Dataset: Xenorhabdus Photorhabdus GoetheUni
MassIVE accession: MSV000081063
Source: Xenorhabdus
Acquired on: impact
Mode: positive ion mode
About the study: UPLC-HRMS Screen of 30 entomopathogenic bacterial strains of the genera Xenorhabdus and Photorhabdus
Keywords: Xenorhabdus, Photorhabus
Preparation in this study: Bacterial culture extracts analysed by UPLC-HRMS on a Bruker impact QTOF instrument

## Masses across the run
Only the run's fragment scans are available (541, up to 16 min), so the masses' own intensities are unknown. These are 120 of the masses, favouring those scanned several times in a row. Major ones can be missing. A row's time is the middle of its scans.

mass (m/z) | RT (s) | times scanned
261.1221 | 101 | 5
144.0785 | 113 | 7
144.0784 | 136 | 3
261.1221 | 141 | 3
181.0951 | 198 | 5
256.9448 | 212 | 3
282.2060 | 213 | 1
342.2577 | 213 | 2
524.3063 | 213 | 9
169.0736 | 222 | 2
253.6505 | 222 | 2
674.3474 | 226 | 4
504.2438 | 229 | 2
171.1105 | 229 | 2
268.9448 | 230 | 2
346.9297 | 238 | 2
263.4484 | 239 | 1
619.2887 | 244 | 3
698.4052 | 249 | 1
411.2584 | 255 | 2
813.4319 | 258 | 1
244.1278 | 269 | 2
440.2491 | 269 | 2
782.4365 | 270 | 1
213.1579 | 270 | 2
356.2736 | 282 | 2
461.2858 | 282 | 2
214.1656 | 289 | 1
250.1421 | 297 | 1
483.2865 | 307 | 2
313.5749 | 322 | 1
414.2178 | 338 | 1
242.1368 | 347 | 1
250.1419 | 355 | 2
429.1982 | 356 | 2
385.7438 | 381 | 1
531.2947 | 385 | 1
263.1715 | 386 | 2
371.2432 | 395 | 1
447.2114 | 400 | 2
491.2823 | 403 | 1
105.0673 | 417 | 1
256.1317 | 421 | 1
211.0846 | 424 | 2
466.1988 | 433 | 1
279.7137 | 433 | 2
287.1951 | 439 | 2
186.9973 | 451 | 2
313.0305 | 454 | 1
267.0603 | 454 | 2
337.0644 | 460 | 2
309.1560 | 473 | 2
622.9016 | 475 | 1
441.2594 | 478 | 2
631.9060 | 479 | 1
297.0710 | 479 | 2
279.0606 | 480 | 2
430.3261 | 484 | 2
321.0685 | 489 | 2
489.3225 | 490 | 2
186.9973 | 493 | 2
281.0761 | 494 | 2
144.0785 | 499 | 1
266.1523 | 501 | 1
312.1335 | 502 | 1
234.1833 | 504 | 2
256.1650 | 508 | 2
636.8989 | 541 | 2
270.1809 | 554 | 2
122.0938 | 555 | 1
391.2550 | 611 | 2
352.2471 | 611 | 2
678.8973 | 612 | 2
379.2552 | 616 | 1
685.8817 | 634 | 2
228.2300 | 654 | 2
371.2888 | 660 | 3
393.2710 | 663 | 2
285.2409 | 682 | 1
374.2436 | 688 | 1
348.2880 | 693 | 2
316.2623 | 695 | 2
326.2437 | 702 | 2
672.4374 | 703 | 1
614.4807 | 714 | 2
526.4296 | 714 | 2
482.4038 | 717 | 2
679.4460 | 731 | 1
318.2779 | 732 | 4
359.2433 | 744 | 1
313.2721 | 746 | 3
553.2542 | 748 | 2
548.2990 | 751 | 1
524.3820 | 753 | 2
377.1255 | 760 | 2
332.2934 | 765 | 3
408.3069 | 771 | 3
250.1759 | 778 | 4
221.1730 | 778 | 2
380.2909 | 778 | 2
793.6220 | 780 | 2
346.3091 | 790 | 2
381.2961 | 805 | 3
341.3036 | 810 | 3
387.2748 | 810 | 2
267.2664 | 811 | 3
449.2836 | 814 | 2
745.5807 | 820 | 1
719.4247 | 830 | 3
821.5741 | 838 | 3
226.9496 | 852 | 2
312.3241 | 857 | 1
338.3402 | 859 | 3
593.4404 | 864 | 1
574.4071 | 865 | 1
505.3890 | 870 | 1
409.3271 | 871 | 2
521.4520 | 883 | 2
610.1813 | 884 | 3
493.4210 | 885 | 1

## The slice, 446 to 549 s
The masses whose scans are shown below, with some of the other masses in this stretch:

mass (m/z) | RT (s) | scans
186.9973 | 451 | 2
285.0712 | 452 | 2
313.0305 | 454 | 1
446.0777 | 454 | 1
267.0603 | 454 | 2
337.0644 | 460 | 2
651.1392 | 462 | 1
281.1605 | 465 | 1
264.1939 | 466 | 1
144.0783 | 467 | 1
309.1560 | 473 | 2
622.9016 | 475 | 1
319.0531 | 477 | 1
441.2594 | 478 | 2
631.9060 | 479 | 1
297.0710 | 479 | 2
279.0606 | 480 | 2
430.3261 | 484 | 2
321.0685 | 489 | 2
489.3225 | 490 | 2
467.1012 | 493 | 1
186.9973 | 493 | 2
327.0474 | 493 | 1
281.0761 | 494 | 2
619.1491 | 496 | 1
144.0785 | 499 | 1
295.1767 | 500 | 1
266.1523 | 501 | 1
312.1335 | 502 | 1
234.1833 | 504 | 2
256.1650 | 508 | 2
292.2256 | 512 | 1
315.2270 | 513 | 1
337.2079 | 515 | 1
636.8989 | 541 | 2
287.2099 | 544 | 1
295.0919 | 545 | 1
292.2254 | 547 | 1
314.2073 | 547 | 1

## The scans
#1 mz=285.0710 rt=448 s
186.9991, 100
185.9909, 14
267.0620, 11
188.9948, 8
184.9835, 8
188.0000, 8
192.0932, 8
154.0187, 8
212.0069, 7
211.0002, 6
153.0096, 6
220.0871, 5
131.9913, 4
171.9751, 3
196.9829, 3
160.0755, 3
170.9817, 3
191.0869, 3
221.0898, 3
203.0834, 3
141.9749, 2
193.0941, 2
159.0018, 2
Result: Tentatively CCCCCC(=O)Nc1c2sscc-2n(C)c1=O (C12H16N2O2S2, [M+H]+).
Candidates for C12H16N2O2S2 [M+H]+, with the chance of each:
  CCCCCC(=O)Nc1c2sscc-2n(C)c1=O 0.64
  CCC(C)CC(=O)Nc1c2sscc-2n(C)c1=O 0.06
  something else 0.30
Annotated peaks:
  267.0620 C12H15N2OS2+
  186.9991 C6H7N2OS2+
  184.9835 C6H5N2OS2+
  153.0096 C6H5N2OS+

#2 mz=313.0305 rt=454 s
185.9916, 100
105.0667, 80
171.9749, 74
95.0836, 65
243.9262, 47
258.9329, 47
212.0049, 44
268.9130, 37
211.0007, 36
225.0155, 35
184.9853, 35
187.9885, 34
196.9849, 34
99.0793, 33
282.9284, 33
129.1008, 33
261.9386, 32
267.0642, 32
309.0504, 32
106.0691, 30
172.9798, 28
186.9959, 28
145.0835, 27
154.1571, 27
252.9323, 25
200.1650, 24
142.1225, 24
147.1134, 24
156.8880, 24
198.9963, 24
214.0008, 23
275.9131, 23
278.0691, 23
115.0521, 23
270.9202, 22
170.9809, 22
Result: Formula: undetermined. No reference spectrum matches.

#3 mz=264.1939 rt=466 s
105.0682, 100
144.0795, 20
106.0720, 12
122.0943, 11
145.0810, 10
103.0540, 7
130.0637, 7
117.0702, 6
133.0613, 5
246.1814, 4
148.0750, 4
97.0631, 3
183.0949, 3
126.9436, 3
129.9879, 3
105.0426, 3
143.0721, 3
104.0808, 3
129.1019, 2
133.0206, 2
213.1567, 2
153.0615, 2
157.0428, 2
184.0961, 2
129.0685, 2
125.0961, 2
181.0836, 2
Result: C16H26NO2+; most likely C16H25NO2 as [M+H]+. No structure assigned.
Candidates for C16H25NO2 [M+H]+, with the chance of each:
  CCCCCC(O)CC(=O)NCCc1ccccc1 (in silico) 0.20
  something else 0.80
Annotated peaks:
  144.0795 C10H10N+
  130.0637 C9H8N+
  122.0943 C8H12N+
  117.0702 C9H9+
  105.0682 C8H9+
  103.0540 C8H7+

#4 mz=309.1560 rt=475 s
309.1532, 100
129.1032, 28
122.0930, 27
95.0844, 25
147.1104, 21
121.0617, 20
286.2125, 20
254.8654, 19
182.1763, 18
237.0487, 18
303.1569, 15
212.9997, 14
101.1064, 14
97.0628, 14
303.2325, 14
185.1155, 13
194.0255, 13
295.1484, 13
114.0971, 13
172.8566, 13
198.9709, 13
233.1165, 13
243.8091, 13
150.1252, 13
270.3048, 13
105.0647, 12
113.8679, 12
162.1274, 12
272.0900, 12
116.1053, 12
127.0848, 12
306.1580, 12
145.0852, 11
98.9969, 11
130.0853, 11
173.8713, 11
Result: Ion formula C17H22N2NaO2+; adduct and structure open. This ion alone may not settle the call.

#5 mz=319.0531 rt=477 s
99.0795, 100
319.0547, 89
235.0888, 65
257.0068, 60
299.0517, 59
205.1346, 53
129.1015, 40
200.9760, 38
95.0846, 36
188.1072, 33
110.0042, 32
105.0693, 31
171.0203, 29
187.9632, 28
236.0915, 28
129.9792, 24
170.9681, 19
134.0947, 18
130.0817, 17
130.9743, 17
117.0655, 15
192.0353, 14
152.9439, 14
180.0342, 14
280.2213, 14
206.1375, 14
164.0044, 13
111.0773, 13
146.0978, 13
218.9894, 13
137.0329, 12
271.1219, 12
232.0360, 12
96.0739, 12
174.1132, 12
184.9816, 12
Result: By mass alone: 105.0693 C8H9+. Candidate ion formulas, none certain: C15H15N2O2S2+ 0.09. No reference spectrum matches.

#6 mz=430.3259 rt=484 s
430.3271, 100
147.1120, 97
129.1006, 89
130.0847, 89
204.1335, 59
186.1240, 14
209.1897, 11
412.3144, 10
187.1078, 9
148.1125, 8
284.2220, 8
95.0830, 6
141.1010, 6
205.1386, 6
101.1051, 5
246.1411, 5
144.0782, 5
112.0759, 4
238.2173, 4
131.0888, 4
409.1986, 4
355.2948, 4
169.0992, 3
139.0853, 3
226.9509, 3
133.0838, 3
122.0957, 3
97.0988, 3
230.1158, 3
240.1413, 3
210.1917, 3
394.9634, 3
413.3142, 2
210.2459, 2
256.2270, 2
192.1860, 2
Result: C22H44N3O5+; most likely C22H43N3O5 as [M+H]+. No structure assigned.
Candidates for C22H43N3O5 [M+H]+, with the chance of each:
  CCCCCCCCCCCC(O)CC(=O)NCC(=O)NC(CCCCN)C(=O)O (in silico) 0.22
  something else 0.78
Annotated peaks:
  430.3271 C22H44N3O5+ (precursor)
  412.3144 C22H42N3O4+
  246.1411 C10H20N3O4+
  209.1897 C14H25O+
  204.1335 C8H18N3O3+
  147.1120 C6H15N2O2+
  144.0782 C10H10N+
  141.1010 C7H13N2O+
  130.0847 C6H12NO2+
  129.1006 C6H13N2O+
  112.0759 C6H10NO+
  101.1051 C5H13N2+
  95.0830 C7H11+

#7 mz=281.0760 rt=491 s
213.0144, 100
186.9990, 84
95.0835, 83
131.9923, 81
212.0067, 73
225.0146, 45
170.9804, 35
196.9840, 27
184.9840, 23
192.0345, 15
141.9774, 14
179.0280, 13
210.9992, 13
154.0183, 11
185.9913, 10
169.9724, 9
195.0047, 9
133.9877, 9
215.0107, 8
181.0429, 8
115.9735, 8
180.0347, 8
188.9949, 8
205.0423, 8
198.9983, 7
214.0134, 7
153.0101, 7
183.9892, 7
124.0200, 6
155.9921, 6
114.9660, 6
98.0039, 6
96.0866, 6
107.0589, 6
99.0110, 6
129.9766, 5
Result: Neutral losses: C4H8 to 225.0146, C5H8 to 213.0144. Candidate ion formulas, none certain: C13H17N2OS2+ 0.36. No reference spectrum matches.

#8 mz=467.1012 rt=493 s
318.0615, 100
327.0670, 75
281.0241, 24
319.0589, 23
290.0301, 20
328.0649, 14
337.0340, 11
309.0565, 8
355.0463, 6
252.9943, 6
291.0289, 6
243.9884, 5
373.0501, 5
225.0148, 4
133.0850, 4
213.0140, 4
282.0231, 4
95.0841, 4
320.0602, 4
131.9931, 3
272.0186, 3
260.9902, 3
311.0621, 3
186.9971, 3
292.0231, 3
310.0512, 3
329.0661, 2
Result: Candidate ion formulas, none certain: C18H19N4O11+ 0.27. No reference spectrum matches.

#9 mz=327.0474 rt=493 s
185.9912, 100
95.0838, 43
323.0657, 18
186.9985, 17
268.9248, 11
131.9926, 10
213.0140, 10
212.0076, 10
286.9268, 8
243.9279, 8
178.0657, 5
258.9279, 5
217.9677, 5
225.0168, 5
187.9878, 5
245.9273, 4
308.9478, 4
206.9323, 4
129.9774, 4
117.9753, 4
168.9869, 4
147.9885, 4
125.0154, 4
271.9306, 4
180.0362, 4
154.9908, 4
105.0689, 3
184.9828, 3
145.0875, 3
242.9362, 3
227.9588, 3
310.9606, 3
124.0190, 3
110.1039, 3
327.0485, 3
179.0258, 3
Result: Candidate ion formulas, none certain: C11H12N4O6P+ 0.14. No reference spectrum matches.

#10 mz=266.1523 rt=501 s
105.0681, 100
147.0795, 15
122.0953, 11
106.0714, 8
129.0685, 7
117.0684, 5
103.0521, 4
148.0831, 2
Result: Ion formula C18H20NO+; adduct and structure open.
Annotated peaks:
  147.0795 C10H11O+
  129.0685 C10H9+
  122.0953 C8H12N+
  117.0684 C9H9+
  105.0681 C8H9+
  103.0521 C8H7+

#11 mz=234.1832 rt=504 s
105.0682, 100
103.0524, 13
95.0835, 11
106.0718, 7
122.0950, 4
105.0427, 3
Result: Ion formula C15H24NO+; adduct and structure open.
Annotated peaks:
  122.0950 C8H12N+
  105.0682 C8H9+
  103.0524 C8H7+
  95.0835 C7H11+

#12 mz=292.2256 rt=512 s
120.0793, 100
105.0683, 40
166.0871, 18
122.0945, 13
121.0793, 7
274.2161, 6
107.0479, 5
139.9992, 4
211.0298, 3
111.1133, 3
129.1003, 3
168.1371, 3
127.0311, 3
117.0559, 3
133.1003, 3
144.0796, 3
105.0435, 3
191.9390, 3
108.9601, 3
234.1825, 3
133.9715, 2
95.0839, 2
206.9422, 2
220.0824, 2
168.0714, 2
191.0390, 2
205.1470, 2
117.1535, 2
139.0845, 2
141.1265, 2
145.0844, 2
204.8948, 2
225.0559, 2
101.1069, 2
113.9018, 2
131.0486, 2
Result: C18H30NO2+; most likely C18H29NO2 as [M+H]+. No structure assigned.
Annotated peaks:
  274.2161 C18H28NO+
  122.0945 C8H12N+
  120.0793 C8H10N+
  107.0479 C7H7O+
  105.0683 C8H9+

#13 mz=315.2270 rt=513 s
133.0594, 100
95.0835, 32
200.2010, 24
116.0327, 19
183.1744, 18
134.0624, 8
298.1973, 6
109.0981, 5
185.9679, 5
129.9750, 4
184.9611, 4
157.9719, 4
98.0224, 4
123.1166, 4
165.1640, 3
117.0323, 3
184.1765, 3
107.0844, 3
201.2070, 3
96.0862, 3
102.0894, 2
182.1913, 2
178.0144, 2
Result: Tentative: Asn-C12:0 (C16H30N2O4, [M+H]+), CCCCCCCCCCCC(=O)NC(CC(N)=O)C(=O)O, or a close isomer. Chain, branch and double-bond positions are not determined.
Annotated peaks:
  200.2010 C12H26NO+
  183.1744 C12H23O+
  165.1640 C12H21+
  133.0594 C4H9N2O3+
  123.1166 C9H15+
  117.0323 C8H5O+
  116.0327 C4H6NO3+
  102.0894 C5H12NO+
  98.0224 C4H4NO2+
  95.0835 C7H11+

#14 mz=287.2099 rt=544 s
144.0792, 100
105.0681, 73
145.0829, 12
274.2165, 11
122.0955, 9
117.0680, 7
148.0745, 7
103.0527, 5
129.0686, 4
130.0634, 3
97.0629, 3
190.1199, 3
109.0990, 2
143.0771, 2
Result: C18H27N2O+; most likely C18H26N2O as [M+H]+. No structure assigned.
Annotated peaks:
  148.0745 C9H10NO+
  144.0792 C10H10N+
  122.0955 C8H12N+
  117.0680 C9H9+
  105.0681 C8H9+
  103.0527 C8H7+

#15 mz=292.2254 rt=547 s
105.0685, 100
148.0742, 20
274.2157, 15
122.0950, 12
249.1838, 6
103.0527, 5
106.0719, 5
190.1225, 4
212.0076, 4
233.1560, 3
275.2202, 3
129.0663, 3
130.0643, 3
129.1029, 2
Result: C18H30NO2+; most likely C18H29NO2 as [M+H]+. No structure assigned.
Candidates for C18H29NO2 [M+H]+, with the chance of each:
  3-hydroxydecanoyl phenethylamine, CCCCCCCC(O)CC(=O)NCCc1ccccc1 (in silico) 0.13
  10-hydroxy-N-(2-phenylethyl)decanamide, O=C(CCCCCCCCCO)NCCc1ccccc1 0.07
  something else 0.80
Annotated peaks:
  274.2157 C18H28NO+
  249.1838 C16H25O2+
  148.0742 C9H10NO+
  122.0950 C8H12N+
  105.0685 C8H9+
  103.0527 C8H7+

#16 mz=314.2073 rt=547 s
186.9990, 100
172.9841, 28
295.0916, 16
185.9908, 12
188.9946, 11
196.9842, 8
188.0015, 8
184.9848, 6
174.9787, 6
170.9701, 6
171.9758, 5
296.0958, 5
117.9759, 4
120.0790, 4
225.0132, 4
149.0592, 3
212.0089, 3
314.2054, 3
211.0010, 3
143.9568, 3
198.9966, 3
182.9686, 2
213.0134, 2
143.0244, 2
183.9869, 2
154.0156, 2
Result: Comes out with scan 15, and together they fit one molecule, C18H29NO2, as [M+H]+ there and [M+Na]+ here. The ion is then C18H29NNaO2+.

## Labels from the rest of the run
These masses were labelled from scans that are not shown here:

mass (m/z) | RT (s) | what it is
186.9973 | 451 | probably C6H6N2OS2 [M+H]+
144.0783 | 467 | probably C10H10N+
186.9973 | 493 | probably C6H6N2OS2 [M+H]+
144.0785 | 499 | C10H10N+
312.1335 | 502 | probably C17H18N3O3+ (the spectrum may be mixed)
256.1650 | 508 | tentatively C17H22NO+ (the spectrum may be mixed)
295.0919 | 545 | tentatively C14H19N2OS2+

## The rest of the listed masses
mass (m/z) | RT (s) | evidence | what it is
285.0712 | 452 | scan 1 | tentatively CCCCCC(=O)Nc1c2sscc-2n(C)c1=O, C12H16N2O2S2 [M+H]+
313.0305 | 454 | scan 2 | unknown
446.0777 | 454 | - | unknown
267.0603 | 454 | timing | probably [M+H-H2O]+ of the molecule that gives 285.0712 (tentatively CCCCCC(=O)Nc1c2sscc-2n(C)c1=O)
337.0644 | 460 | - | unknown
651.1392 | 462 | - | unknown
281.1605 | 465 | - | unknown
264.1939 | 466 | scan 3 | probably C16H25NO2 [M+H]+
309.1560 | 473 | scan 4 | probably C17H22N2NaO2+
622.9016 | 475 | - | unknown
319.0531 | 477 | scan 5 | unknown
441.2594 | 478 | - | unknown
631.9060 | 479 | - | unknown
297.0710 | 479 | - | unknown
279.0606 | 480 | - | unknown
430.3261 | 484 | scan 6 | probably C22H43N3O5 [M+H]+
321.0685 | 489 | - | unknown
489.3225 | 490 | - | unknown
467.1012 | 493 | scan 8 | unknown
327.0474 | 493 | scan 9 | unknown
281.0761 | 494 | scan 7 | unknown
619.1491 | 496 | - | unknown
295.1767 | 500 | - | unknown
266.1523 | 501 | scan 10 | C18H20NO+
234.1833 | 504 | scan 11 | C15H24NO+
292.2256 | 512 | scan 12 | probably C18H29NO2 [M+H]+
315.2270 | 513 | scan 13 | tentatively Asn-C12:0 or an isomer, C16H30N2O4 [M+H]+
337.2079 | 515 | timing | probably [M+Na]+ of the molecule that gives 315.2270 (tentatively Asn-C12:0 or an isomer)
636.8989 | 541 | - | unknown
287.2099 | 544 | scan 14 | probably C18H26N2O [M+H]+
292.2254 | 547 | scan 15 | probably C18H29NO2 [M+H]+
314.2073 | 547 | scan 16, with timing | probably [M+Na]+ of the molecule that gives 292.2254 (C18H29NO2)

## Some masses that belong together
- At 452 s, 2 masses probably come from one molecule, tentatively CCCCCC(=O)Nc1c2sscc-2n(C)c1=O (C12H16N2O2S2): 285.0712 [M+H]+ and 267.0603 [M+H-H2O]+.
- At 513 s, 2 masses probably come from one molecule, tentatively Asn-C12:0 or an isomer (C16H30N2O4): 315.2270 [M+H]+ and 337.2079 [M+Na]+.
- At 547 s, 2 masses probably come from one molecule, C18H29NO2: 292.2254 [M+H]+ and 314.2073 [M+Na]+.